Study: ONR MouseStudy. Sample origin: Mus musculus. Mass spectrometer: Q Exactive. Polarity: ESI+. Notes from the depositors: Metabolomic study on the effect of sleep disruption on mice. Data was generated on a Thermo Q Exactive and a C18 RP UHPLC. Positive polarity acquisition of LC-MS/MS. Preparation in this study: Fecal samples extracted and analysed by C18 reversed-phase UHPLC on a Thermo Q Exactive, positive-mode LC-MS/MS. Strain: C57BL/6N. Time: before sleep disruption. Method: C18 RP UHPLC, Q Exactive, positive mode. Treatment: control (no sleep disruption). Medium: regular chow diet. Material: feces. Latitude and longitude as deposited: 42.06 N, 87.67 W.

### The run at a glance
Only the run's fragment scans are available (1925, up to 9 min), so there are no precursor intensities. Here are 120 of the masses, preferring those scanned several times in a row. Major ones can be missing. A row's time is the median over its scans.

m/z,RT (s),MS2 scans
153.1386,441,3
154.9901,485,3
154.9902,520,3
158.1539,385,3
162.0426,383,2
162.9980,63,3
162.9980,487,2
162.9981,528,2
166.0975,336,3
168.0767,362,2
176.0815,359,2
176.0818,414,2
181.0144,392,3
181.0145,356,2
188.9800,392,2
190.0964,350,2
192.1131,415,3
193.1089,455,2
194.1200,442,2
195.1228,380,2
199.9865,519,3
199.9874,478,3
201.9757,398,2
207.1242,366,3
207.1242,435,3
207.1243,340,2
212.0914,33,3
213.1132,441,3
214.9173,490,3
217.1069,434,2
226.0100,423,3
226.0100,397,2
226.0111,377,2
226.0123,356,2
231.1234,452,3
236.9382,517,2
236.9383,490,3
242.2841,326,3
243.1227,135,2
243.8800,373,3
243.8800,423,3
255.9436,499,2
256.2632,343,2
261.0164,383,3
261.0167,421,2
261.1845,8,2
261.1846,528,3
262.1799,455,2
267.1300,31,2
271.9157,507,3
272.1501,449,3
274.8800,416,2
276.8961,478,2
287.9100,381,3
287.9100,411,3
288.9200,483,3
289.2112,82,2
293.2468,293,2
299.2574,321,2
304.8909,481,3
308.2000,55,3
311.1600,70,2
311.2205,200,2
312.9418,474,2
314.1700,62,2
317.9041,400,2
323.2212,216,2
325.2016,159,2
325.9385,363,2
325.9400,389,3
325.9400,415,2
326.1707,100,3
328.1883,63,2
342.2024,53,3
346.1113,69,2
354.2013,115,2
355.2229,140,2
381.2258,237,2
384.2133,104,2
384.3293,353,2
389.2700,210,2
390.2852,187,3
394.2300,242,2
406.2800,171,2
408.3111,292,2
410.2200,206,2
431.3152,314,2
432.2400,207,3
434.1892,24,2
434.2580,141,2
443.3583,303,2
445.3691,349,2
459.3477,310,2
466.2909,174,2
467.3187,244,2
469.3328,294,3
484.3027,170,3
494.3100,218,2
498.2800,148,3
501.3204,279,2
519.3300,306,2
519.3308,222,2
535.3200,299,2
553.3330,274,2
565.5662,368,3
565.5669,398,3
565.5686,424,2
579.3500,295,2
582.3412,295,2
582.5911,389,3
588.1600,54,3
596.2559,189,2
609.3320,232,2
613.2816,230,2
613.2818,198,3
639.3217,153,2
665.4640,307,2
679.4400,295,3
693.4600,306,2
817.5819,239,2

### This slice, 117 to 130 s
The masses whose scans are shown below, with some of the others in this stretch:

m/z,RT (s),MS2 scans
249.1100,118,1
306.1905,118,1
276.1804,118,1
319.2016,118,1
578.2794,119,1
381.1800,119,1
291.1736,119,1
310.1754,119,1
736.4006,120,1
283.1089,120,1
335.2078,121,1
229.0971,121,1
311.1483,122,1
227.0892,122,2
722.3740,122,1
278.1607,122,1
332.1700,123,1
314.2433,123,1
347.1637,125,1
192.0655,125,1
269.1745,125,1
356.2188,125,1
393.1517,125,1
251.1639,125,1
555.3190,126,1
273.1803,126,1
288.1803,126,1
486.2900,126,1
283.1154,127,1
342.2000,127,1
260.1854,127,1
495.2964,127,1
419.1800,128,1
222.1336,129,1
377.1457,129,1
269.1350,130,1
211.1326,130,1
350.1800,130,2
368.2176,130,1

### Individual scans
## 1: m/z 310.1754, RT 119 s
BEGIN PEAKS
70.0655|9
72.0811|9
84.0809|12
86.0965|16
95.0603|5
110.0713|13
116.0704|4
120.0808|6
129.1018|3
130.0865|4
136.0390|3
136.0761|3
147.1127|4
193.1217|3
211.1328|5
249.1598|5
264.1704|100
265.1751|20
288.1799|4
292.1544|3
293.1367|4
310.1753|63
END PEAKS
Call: Likely formula C13H25N3O4 ([M+Na]+, ion C13H25N3NaO4+). This scan alone may not settle the call.
Fragment ions:
- 310.1753 C13H25N3NaO4+ precursor
- 264.1704 C12H23N3NaO2+ (loss of CH2O2)
- 211.1328 C12H19O3+ (loss of CH6N3NaO)
- 120.0808 C8H10N+
- 110.0713 C5H8N3+
- 95.0603 C5H7N2+
- 86.0965 C5H12N+
- 84.0809 C5H10N+
- 72.0811 C4H10N+
- 70.0655 C4H8N+

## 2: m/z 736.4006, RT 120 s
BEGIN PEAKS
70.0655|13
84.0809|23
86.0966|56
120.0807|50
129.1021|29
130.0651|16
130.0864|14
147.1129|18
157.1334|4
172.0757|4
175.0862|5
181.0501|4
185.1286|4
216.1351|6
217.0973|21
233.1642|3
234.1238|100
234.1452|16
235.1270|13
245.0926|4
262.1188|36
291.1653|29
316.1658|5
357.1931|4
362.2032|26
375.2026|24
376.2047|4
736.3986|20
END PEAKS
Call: Best ion formula, uncertain: C33H54N9O10+.
Fragment ions:
- 736.3986 C33H54N9O10+ precursor
- 316.1658 C17H22N3O3+
- 291.1653 C11H23N4O5+
- 262.1188 C13H16N3O3+
- 234.1238 C12H16N3O2+
- 217.0973 C12H13N2O2+
- 216.1351 C9H18N3O3+
- 185.1286 C9H17N2O2+
- 175.0862 C10H11N2O+
- 172.0757 C11H10NO+
- 147.1129 C6H15N2O2+
- 130.0864 C6H12NO2+
- 130.0651 C9H8N+
- 129.1021 C6H13N2O+
- 120.0807 C8H10N+
- 86.0966 C5H12N+
- 84.0809 C5H10N+
- 70.0655 C4H8N+

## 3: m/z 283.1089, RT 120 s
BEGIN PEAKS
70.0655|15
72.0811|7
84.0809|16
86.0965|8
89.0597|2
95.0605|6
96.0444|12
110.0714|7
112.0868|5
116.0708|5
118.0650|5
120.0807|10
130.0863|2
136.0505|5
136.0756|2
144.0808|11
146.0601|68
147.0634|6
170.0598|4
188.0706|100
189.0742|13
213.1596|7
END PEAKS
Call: Ranked ion formulas (unconfirmed): C16H15N2O3+, score 0.12. By mass alone: 144.0808 C10H10N+, 120.0807 C8H10N+, 118.0650 C8H8N+, 95.0605 C5H7N2+, 86.0965 C5H12N+, 84.0809 C5H10N+, 72.0811 C4H10N+, 70.0655 C4H8N+. Often a marker: 84.0809 (lysine or pipecolate immonium), 70.0655 (proline immonium); isomers are possible.

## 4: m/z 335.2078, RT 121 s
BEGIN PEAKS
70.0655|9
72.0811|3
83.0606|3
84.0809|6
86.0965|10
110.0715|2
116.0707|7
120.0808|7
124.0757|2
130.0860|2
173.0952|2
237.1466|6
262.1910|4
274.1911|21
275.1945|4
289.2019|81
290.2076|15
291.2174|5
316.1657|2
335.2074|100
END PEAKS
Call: Ranked ion formulas (unconfirmed): C17H27N4O3+, score 0.42. Mass differences fit CH2O2 to 289.2019. By mass alone: 120.0808 C8H10N+, 116.0707 C5H10NO2+, 86.0965 C5H12N+, 84.0809 C5H10N+, 70.0655 C4H8N+.

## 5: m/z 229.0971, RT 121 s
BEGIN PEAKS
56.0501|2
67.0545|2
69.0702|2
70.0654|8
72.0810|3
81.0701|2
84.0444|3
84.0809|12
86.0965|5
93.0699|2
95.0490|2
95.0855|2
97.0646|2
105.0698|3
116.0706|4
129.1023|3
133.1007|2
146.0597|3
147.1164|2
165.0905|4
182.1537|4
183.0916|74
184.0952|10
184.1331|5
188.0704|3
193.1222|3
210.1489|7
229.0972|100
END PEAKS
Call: Best ion formula, uncertain: C13H13N2O2+.
Fragment ions:
- 229.0972 C13H13N2O2+ precursor
- 188.0704 C11H10NO2+ (loss of C2H3N)
- 183.0916 C12H11N2+ (loss of CH2O2)
- 146.0597 C9H8NO+ (loss of C4H5NO)
- 70.0654 C4H8N+
Structure candidates for C13H12N2O2 [M+H]+, most likely first:
- CC1=NC(C(=O)O)Cc2c1[nH]c1ccccc21: 31%
- not listed: 69%

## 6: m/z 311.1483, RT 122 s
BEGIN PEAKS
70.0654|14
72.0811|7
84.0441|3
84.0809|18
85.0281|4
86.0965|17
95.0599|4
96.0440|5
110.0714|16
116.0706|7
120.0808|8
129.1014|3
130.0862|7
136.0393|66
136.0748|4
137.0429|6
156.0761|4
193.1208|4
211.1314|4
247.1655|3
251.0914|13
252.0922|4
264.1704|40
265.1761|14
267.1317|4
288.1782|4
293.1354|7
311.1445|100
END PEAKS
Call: By mass alone: 120.0808 C8H10N+, 116.0706 C5H10NO2+, 86.0965 C5H12N+, 85.0281 C4H5O2+, 84.0809 C5H10N+, 72.0811 C4H10N+, 70.0654 C4H8N+. Often a marker: 86.0965 (leucine or isoleucine immonium), 84.0809 (lysine or pipecolate immonium), 70.0654 (proline immonium); isomers are possible.

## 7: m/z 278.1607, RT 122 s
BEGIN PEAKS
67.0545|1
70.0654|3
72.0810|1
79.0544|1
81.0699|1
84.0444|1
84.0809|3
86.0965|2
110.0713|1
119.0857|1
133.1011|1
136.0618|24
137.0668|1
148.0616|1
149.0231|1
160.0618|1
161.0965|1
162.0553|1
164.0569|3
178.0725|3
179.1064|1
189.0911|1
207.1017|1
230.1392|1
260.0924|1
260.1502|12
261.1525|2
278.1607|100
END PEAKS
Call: Mass differences fit H2O to 260.1502. By mass alone: 86.0965 C5H12N+, 84.0809 C5H10N+, 72.0810 C4H10N+, 70.0654 C4H8N+.

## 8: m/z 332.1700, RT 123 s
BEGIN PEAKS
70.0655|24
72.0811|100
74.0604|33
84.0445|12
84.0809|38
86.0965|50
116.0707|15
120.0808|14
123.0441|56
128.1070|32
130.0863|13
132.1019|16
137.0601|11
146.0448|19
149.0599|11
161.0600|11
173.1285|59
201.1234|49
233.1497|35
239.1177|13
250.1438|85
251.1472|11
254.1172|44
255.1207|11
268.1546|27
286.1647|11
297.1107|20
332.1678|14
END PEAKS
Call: Mass differences fit CH2O2 to 286.1647, CH2O2 + H2O to 268.1546. By mass alone: 120.0808 C8H10N+, 116.0707 C5H10NO2+, 86.0965 C5H12N+, 84.0809 C5H10N+, 84.0445 C4H6NO+, 74.0604 C3H8NO+, 72.0811 C4H10N+, 70.0655 C4H8N+. Often a marker: 86.0965 (leucine or isoleucine immonium), 84.0809 (lysine or pipecolate immonium), 70.0655 (proline immonium); isomers are possible.

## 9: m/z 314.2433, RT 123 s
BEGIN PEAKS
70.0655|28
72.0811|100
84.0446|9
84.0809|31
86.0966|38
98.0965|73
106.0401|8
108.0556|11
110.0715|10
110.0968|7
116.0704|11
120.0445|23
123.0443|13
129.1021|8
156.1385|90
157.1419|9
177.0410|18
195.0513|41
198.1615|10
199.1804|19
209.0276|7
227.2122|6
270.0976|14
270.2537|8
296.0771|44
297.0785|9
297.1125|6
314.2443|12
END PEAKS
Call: Best ion formula, uncertain: C16H32N3O3+.
Fragment ions:
- 314.2443 C16H32N3O3+ precursor
- 270.2537 C15H32N3O+ (loss of CO2)
- 227.2122 C13H27N2O+ (loss of C3H5NO2)
- 199.1804 C11H23N2O+
- 156.1385 C9H18NO+
- 129.1021 C6H13N2O+
- 123.0443 C7H7O2+
- 120.0445 C7H6NO+
- 116.0704 C5H10NO2+
- 110.0968 C7H12N+
- 110.0715 C5H8N3+
- 108.0556 C5H6N3+
- 106.0401 C5H4N3+
- 98.0965 C6H12N+
- 86.0966 C5H12N+
- 84.0809 C5H10N+
- 84.0446 C4H6NO+
- 72.0811 C4H10N+
- 70.0655 C4H8N+

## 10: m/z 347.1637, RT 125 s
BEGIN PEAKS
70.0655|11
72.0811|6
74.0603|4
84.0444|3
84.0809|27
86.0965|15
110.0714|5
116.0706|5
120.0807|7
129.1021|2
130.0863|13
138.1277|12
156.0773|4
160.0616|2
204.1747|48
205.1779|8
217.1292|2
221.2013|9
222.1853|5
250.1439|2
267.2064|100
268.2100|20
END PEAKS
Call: Ranked ion formulas (unconfirmed): C15H27N2O5S+, score 0.12. Mass differences fit SO3 to 267.2064. By mass alone: 138.1277 C9H16N+, 120.0807 C8H10N+, 86.0965 C5H12N+, 84.0809 C5H10N+, 72.0811 C4H10N+, 70.0655 C4H8N+. Often a marker: 84.0809 (lysine or pipecolate immonium); isomers are possible.

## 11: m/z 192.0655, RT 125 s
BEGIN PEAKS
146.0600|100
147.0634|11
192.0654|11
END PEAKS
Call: Tentatively 5-hydroxyindole-3-acetic acid, O=C(O)Cc1c[nH]c2ccc(O)cc12 (C10H9NO3, [M+H]+).
Fragment ions:
- 192.0654 C10H10NO3+ precursor
- 146.0600 C9H8NO+ (loss of CH2O2)
Structure candidates for C10H9NO3 [M+H]+, most likely first:
- 5-hydroxyindole-3-acetic acid, O=C(O)Cc1c[nH]c2ccc(O)cc12: 52%
- (2-oxo-2,3-dihydro-1H-indol-3-yl)acetic acid, O=C(O)CC1C(O)=Nc2ccccc21: 4%
- not listed: 44%

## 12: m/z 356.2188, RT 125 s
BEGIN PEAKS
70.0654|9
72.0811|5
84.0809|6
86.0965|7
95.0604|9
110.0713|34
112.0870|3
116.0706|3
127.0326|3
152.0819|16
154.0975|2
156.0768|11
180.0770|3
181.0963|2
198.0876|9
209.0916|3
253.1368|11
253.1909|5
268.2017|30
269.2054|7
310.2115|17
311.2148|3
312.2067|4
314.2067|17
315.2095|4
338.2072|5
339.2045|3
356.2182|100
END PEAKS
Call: Best ion formula, uncertain: C17H30N3O5+.
Fragment ions:
- 356.2182 C17H30N3O5+ precursor
- 338.2072 C17H28N3O4+ (loss of H2O)
- 314.2067 C15H28N3O4+ (loss of C2H2O)
- 312.2067 C16H28N2O4+•
- 310.2115 C16H28N3O3+ (loss of CH2O2)
- 268.2017 C14H26N3O2+ (loss of C3H4O3)
- 253.1909 C14H25N2O2+
- 209.0916 C10H13N2O3+
- 198.0876 C8H12N3O3+
- 181.0963 C9H13N2O2+
- 180.0770 C8H10N3O2+
- 156.0768 C6H10N3O2+
- 154.0975 C7H12N3O+
- 152.0819 C7H10N3O+
- 116.0706 C5H10NO2+
- 112.0870 C5H10N3+
- 110.0713 C5H8N3+
- 95.0604 C5H7N2+
- 86.0965 C5H12N+
- 84.0809 C5H10N+
- 72.0811 C4H10N+
- 70.0654 C4H8N+
Structure candidates for C17H29N3O5 [M+H]+, most likely first:
- N(alpha)-acetyl-N(tele)-(1,4-dihydroxynonan-3-yl)-histidine, CCCCCC(O)C(CCO)n1cnc(CC(NC(C)=O)C(=O)O)c1: 41%
- not listed: 59%

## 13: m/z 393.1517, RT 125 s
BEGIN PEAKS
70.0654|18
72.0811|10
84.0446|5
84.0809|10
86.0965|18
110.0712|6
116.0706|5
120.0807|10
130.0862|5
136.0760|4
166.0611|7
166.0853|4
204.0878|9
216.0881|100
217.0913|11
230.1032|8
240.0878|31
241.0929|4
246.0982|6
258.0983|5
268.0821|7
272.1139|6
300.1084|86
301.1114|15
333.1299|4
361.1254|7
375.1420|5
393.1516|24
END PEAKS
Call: Tentatively COC(=O)NC(C(=O)OC)C(O)Cc1c(C)nc2n(C)c3nc[nH]c3c(=O)n12 (C16H20N6O6, [M+H]+).
Fragment ions:
- 393.1516 C16H21N6O6+ precursor
- 375.1420 C16H19N6O5+ (loss of H2O)
- 361.1254 C15H17N6O5+ (loss of CH4O)
- 300.1084 C14H14N5O3+ (loss of C2H7NO3)
- 166.0853 C9H12NO2+
- 166.0611 C7H8N3O2+
- 136.0760 C8H10NO+
- 130.0862 C6H12NO2+
- 120.0807 C8H10N+
- 116.0706 C5H10NO2+
- 110.0712 C5H8N3+
- 86.0965 C5H12N+
- 84.0809 C5H10N+
- 84.0446 C4H6NO+
- 72.0811 C4H10N+
- 70.0654 C4H8N+
Structure candidates for C16H20N6O6 [M+H]+, most likely first:
- COC(=O)NC(C(=O)OC)C(O)Cc1c(C)nc2n(C)c3nc[nH]c3c(=O)n12: 53%
- not listed: 47%

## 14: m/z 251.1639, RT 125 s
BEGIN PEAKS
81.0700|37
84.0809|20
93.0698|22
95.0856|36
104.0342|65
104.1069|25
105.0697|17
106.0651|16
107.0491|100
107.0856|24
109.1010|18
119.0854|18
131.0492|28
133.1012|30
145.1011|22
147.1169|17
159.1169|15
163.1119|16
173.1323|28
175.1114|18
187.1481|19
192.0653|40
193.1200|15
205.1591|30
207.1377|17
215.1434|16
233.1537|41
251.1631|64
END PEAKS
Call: Mass differences fit H2O to 233.1537, 2 H2O to 215.1434, CH2O2 to 205.1591, CH2O2 + H2O to 187.1481. By mass alone: 173.1323 C13H17+, 159.1169 C12H15+, 147.1169 C11H15+, 145.1011 C11H13+, 119.0854 C9H11+, 109.1010 C8H13+, 107.0856 C8H11+, 105.0697 C8H9+, 104.1069 C5H14NO+, 95.0856 C7H11+, 93.0698 C7H9+, 84.0809 C5H10N+, 81.0700 C6H9+. Often a marker: 104.1069 (choline), 84.0809 (lysine or pipecolate immonium); isomers are possible.

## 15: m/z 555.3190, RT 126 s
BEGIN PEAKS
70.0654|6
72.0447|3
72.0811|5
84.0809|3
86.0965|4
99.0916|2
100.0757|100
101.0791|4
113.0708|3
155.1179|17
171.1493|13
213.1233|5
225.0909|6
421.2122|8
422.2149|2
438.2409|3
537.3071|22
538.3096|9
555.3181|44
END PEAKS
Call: Best ion formula, uncertain: C30H43N4O6+. This scan alone may not settle the call.
Fragment ions:
- 555.3181 C30H43N4O6+ precursor
- 537.3071 C30H41N4O5+ (loss of H2O)
- 421.2122 C25H29N2O4+
- 225.0909 C15H13O2+
- 213.1233 C10H17N2O3+
- 171.1493 C9H19N2O+
- 155.1179 C8H15N2O+
- 100.0757 C5H10NO+
- 72.0811 C4H10N+
- 70.0654 C4H8N+

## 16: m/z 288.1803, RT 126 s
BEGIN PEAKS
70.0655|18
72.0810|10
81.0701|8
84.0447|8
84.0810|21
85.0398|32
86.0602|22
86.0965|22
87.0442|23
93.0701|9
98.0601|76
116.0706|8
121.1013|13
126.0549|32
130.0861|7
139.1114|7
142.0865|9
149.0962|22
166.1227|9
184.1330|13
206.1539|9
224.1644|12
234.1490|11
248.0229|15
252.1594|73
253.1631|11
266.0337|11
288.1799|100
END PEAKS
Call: Likely formula C14H25NO5 ([M+H]+, ion C14H26NO5+).
Fragment ions:
- 288.1799 C14H26NO5+ precursor
- 252.1594 C14H22NO3+ (loss of 2 H2O)
- 234.1490 C14H20NO2+ (loss of 3 H2O)
- 224.1644 C13H22NO2+ (loss of CH2O2 + H2O)
- 206.1539 C13H20NO+
- 184.1330 C10H18NO2+
- 166.1227 C10H16NO+
- 149.0962 C10H13O+
- 142.0865 C7H12NO2+
- 139.1114 C9H15O+
- 130.0861 C6H12NO2+
- 126.0549 C6H8NO2+
- 116.0706 C5H10NO2+
- 98.0601 C5H8NO+
- 93.0701 C7H9+
- 87.0442 C4H7O2+
- 86.0965 C5H12N+
- 86.0602 C4H8NO+
- 84.0810 C5H10N+
- 84.0447 C4H6NO+
- 81.0701 C6H9+
- 72.0810 C4H10N+
- 70.0655 C4H8N+

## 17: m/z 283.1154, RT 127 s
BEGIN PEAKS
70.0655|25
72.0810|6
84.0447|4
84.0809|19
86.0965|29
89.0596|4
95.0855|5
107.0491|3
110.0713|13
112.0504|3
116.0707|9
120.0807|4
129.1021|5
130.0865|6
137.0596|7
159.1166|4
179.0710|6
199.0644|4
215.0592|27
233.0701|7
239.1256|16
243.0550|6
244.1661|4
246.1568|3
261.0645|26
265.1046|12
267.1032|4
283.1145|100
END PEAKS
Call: Mass differences fit H2O to 265.1046, CO2 to 239.1256. By mass alone: 159.1166 C12H15+, 120.0807 C8H10N+, 116.0707 C5H10NO2+, 95.0855 C7H11+, 89.0596 C4H9O2+, 86.0965 C5H12N+, 84.0809 C5H10N+, 84.0447 C4H6NO+, 72.0810 C4H10N+, 70.0655 C4H8N+. Often a marker: 86.0965 (leucine or isoleucine immonium), 84.0809 (lysine or pipecolate immonium), 70.0655 (proline immonium); isomers are possible.

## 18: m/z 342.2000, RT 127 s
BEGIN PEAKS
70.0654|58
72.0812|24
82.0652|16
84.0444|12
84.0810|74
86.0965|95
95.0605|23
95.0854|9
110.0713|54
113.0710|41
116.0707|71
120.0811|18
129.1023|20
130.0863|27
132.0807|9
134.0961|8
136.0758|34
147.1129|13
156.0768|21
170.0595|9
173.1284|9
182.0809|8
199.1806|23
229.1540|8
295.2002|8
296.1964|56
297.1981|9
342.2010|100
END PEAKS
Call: Ranked ion formulas (unconfirmed): C16H28N3O5+, score 0.29. Mass differences fit CH2O2 to 296.1964. By mass alone: 134.0961 C9H12N+, 132.0807 C9H10N+, 120.0811 C8H10N+, 116.0707 C5H10NO2+, 113.0710 C5H9N2O+, 95.0854 C7H11+, 95.0605 C5H7N2+, 86.0965 C5H12N+, 84.0810 C5H10N+, 84.0444 C4H6NO+, 82.0652 C5H8N+, 72.0812 C4H10N+, 70.0654 C4H8N+. Often a marker: 120.0811 (phenylalanine immonium), 86.0965 (leucine or isoleucine immonium), 84.0810 (lysine or pipecolate immonium); isomers are possible.

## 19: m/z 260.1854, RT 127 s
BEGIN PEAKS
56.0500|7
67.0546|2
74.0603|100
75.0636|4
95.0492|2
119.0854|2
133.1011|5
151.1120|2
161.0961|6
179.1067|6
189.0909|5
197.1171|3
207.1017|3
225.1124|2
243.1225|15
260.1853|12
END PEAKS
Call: Best ion formula, uncertain: C13H26NO4+.
Fragment ions:
- 260.1853 C13H26NO4+ precursor
- 179.1067 C11H15O2+
- 161.0961 C11H13O+
- 74.0603 C3H8NO+
- 56.0500 C3H6N+

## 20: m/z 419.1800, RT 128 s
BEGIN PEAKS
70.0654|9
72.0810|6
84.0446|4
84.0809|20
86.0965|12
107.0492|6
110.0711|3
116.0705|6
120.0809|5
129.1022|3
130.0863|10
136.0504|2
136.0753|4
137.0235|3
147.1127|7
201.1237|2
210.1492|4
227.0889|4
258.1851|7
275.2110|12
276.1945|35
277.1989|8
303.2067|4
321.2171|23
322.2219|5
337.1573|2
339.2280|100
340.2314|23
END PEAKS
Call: By mass alone: 116.0705 C5H10NO2+, 86.0965 C5H12N+, 84.0809 C5H10N+, 72.0810 C4H10N+, 70.0654 C4H8N+. Often a marker: 84.0809 (lysine or pipecolate immonium); isomers are possible.

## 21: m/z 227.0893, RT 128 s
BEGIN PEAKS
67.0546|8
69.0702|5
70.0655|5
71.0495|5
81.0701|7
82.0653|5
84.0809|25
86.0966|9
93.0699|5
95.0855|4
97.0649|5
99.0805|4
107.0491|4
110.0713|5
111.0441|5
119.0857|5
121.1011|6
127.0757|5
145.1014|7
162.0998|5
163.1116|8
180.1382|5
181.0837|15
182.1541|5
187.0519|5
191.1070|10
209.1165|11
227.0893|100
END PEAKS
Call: Mass differences fit CH2O2 to 181.0837. By mass alone: 95.0855 C7H11+, 84.0809 C5H10N+, 82.0653 C5H8N+, 81.0701 C6H9+, 70.0655 C4H8N+, 69.0702 C5H9+, 67.0546 C5H7+. Often a marker: 84.0809 (lysine or pipecolate immonium), 70.0655 (proline immonium); isomers are possible.

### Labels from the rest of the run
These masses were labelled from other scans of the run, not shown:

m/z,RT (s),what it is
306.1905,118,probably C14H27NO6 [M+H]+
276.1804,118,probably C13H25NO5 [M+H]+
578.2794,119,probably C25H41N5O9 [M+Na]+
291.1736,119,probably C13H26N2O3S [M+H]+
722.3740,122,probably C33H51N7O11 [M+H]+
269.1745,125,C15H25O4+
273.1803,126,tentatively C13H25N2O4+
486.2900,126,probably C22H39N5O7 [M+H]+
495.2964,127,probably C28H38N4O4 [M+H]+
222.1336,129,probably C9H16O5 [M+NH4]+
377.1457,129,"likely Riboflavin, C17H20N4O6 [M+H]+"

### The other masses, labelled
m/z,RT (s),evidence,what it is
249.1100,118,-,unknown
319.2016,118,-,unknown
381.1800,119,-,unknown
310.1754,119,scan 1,probably C13H25N3O4 [M+Na]+
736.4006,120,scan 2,tentatively C33H54N9O10+
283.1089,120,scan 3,unknown
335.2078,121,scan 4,unknown
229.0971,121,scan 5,tentatively C13H13N2O2+
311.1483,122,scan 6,unknown
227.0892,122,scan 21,unknown
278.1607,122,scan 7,unknown
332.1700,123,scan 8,unknown
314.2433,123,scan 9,tentatively C16H32N3O3+
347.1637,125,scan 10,unknown
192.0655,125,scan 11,"tentatively 5-hydroxyindole-3-acetic acid, C10H9NO3 [M+H]+"
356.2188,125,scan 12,tentatively C17H30N3O5+
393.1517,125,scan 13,"tentatively COC(=O)NC(C(=O)OC)C(O)Cc1c(C)nc2n(C)c3nc[nH]c3c(=O)n12, C16H20N6O6 [M+H]+"
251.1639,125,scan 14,unknown
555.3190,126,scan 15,tentatively C30H43N4O6+
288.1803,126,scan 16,probably C14H25NO5 [M+H]+
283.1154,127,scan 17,unknown
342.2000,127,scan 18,unknown
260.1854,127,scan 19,tentatively C13H26NO4+
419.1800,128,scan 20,unknown
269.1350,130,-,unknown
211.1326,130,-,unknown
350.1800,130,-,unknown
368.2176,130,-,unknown